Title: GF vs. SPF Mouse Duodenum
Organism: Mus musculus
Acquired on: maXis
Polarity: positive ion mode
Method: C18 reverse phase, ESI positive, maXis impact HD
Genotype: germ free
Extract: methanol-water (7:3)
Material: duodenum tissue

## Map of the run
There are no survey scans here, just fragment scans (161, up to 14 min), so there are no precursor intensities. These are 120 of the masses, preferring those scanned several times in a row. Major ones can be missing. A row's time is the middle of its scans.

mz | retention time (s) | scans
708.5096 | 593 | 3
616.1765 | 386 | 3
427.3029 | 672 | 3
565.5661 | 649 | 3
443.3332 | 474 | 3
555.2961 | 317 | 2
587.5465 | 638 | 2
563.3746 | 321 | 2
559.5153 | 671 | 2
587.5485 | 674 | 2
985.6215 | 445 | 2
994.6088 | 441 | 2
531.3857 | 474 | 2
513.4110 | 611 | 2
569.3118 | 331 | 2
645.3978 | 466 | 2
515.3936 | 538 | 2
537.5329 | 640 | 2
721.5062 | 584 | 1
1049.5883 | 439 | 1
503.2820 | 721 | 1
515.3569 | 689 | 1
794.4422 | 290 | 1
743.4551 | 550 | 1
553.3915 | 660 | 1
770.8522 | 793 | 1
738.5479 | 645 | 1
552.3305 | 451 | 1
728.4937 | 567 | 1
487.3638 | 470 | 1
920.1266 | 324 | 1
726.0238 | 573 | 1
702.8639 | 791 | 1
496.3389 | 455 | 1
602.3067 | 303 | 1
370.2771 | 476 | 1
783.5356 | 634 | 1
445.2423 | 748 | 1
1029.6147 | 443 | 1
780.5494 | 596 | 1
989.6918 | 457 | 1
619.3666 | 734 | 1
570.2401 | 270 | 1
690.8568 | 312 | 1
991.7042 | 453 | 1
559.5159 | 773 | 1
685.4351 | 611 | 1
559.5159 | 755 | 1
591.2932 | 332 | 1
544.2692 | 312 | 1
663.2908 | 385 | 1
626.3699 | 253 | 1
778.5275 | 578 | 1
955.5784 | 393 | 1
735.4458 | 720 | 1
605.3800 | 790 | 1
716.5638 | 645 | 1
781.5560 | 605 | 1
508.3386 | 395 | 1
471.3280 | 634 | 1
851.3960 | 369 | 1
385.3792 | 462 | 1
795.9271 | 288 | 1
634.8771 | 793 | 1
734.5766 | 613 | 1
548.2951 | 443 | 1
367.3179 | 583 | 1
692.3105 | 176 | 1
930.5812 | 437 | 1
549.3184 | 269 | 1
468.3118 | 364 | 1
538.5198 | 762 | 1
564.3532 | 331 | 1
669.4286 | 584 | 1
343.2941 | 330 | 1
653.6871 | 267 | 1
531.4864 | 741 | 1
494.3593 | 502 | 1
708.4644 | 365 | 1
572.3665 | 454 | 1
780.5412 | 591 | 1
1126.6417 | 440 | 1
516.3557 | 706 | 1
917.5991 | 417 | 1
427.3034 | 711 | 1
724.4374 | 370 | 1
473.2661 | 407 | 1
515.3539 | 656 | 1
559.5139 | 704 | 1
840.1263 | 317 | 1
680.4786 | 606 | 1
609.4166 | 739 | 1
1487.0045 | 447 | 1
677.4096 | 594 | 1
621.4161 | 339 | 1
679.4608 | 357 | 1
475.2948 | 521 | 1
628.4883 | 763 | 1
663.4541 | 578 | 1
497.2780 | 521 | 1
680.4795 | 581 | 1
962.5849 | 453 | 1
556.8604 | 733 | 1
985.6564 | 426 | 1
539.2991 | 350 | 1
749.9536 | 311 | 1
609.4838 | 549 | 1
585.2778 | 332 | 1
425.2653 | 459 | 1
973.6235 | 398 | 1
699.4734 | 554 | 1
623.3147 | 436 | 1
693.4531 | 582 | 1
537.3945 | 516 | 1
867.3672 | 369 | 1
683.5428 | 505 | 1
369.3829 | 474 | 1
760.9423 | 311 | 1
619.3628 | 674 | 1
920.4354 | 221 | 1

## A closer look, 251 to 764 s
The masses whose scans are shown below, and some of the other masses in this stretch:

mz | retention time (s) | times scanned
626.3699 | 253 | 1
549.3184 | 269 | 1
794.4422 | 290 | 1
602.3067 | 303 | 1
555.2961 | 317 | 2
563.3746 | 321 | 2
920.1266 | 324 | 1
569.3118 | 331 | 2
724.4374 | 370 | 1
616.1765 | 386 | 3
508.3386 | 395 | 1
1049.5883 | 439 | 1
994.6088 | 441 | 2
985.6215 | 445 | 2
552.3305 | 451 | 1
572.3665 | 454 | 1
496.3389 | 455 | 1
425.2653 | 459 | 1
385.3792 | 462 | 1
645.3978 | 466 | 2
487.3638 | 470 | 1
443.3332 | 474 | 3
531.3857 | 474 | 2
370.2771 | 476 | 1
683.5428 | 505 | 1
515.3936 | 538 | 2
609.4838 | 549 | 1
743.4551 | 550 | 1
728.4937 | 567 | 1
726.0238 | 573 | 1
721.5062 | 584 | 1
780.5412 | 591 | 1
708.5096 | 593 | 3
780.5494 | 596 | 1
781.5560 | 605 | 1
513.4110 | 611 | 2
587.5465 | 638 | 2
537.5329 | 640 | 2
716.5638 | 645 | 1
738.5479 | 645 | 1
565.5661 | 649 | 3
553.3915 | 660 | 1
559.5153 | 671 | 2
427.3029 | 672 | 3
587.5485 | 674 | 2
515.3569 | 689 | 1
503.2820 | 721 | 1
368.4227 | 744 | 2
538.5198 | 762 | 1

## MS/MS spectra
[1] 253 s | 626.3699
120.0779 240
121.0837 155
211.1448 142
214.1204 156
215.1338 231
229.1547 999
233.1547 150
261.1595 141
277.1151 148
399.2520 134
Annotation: No annotation.

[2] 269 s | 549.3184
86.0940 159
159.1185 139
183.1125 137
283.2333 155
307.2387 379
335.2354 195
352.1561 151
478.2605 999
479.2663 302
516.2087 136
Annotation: Best ion formula, uncertain: C26H49N2O8S+. This spectrum alone may not be enough to confirm it. Estimated probability 0.55.
Assigned peaks: 478.2605 C26H40NO5S+; 307.2387 C18H31N2O2+; 183.1125 C9H15N2O2+

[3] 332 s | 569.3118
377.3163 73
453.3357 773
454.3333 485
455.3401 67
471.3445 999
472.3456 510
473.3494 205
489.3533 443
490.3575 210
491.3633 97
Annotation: Ion C28H50NaO8S+, likely [M+Na]+ of C28H50O8S; structure open. Estimated probability 0.91. Class: Steroids and steroid derivatives.
Assigned peaks: 489.3533 C28H50NaO5+; 471.3445 C28H48NaO4+; 453.3357 C25H50NaO3S+

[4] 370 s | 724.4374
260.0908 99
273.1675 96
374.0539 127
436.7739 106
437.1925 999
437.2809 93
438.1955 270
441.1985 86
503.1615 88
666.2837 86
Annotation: No confident match or formula.

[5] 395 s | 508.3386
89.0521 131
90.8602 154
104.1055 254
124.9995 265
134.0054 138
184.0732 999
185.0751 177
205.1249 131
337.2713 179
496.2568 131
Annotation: Likely the lipid LPC 17:1 (C25H50NO7P, [M+H]+).

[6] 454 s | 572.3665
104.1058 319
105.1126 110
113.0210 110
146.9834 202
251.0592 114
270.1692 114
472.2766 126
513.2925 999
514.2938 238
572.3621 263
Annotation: Ion C28H56NNaO7P+, likely [M+Na]+ of C28H56NO7P; structure open.

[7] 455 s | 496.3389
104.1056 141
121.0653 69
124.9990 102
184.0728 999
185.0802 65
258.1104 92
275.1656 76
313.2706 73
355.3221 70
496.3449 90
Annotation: Composition C24H51NO7P+; not identified further. Estimated probability 0.99. Class: Glycerophospholipids.
Assigned peaks: 496.3449 precursor; 355.3221 C22H43O3+; 258.1104 C8H21NO6P+; 185.0802 C9H13O4+; 184.0728 C5H15NO4P+; 124.9990 C2H6O4P+; 121.0653 C8H9O+

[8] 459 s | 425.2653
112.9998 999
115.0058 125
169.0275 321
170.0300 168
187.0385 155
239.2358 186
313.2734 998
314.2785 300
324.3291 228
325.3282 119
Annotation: Ion C20H42O7P+, likely [M+H]+ of C20H41O7P; structure open. Estimated probability 0.82. Class: Glycerophospholipids.
Assigned peaks: 313.2734 C19H37O3+; 112.9998 CH6O4P+
Possible structures for C20H41O7P [M+H]+ (probability): CCCCCCCCCCCCCCCC(=O)OCC(O)COP(=O)(O)OC, p=0.38; 2-(1-phosphonooxyethoxy)ethyl hexadecanoate, CCCCCCCCCCCCCCCC(=O)OCCOC(C)OP(=O)(O)O, p=0.03; none of these, p=0.59

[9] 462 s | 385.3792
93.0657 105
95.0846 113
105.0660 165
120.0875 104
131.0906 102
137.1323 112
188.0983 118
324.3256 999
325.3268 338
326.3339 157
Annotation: Ion C23H49N2O2+, likely [M+H]+ of C23H48N2O2; structure open. A better scan would help confirm this. Estimated probability 0.76.
Assigned peaks: 324.3256 C21H42NO+; 137.1323 C10H17+; 105.0660 C3H9N2O2+; 95.0846 C7H11+; 93.0657 C2H9N2O2+
Possible structures for C23H48N2O2 [M+H]+ (probability): N,N-dimethyl-3-(octadecanoylamino)propan-1-amine oxide, CCCCCCCCCCCCCCCCCC(=O)NCCC[N+](C)(C)[O-], p=0.47; CC(C)CCCCCCCCCCCCCCC(=O)NCCC[N+](C)(C)[O-], p=0.04; none of these, p=0.49

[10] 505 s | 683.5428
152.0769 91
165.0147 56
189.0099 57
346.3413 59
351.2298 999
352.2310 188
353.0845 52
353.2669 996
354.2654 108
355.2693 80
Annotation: Composition C38H76NaO8+; not identified further. Estimated probability 0.90.
Assigned peaks: 353.2669 C19H38NaO4+

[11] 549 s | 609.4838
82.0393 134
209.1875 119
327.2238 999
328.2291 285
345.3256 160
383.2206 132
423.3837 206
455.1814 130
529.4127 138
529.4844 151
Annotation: Fragments with one fitting formula: 82.0393 C3H4N3+.

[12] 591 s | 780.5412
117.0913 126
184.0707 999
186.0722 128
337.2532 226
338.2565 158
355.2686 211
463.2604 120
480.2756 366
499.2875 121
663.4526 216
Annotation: Fragments with one fitting formula: 117.0913 C6H13O2+.

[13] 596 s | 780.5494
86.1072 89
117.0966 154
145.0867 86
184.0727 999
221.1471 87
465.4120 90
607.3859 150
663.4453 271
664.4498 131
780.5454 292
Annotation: Fragments are those of a phosphatidylcholine. Mass fits PC 36:5, C44H78NO8P, as [M+H]+. Sum composition; the individual chains are not resolved.
Assigned peaks: 780.5454 precursor; 184.0727 C5H15NO4P+; 145.0867 C7H13O3+

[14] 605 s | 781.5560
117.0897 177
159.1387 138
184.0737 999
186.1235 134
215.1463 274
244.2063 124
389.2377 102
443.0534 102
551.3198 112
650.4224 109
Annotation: Fragments with one fitting formula: 159.1387 C9H19O2+.

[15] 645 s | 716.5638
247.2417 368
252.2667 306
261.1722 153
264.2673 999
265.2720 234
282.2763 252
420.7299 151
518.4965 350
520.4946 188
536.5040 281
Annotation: Composition C40H78NO9+; not identified further. A better scan would help confirm this. Much of the strong signal is not assigned to this ion.

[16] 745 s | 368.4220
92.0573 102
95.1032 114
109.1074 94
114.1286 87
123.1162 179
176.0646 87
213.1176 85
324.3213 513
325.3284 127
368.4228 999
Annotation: Fragments with one fitting formula: 123.1162 C9H15+.

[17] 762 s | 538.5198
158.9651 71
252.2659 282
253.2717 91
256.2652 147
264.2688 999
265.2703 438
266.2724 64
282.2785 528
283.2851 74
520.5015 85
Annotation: [M+H]+ of Cer 18:1;O2/16:0, C34H67NO3 (rule-based lipid annotation).
Assigned peaks: 282.2785 C18H36NO+; 264.2688 C18H34N+

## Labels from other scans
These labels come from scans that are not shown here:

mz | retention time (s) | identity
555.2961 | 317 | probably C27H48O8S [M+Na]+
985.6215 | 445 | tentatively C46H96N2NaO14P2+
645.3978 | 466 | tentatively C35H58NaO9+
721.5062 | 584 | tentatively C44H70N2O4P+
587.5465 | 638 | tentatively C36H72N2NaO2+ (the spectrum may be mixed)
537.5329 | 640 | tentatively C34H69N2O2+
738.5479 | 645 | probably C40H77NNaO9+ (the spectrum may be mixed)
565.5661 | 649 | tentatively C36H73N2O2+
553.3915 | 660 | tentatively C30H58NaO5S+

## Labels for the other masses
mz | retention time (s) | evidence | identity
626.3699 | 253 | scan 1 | not assigned
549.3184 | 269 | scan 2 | tentatively C26H49N2O8S+
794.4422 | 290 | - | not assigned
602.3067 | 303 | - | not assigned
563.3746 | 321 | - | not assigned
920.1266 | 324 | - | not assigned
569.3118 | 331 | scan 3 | probably C28H50O8S [M+Na]+
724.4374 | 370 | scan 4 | not assigned
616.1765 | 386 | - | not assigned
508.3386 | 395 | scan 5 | likely LPC 17:1, C25H50NO7P [M+H]+
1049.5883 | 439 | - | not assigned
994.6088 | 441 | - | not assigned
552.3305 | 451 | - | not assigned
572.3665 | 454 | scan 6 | probably C28H56NO7P [M+Na]+
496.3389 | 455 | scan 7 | C24H51NO7P+
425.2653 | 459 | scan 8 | probably C20H41O7P [M+H]+
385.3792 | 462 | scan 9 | probably C23H48N2O2 [M+H]+
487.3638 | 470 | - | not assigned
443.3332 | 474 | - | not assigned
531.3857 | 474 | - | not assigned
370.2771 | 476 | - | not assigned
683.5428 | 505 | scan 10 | C38H76NaO8+
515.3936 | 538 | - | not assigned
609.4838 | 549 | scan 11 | not assigned
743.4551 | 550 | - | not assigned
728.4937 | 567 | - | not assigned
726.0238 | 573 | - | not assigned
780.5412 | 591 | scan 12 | not assigned
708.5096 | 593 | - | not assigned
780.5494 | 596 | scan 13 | PC 36:5, C44H78NO8P [M+H]+
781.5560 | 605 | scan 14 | not assigned
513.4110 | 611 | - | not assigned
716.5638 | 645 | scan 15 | probably C40H78NO9+ (the spectrum may be mixed)
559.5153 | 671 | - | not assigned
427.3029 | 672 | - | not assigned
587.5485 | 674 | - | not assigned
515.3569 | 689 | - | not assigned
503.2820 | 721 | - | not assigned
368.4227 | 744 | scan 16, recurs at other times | not assigned (perhaps background, or a peak's tail)
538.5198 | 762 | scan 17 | Cer 18:1;O2/16:0, C34H67NO3 [M+H]+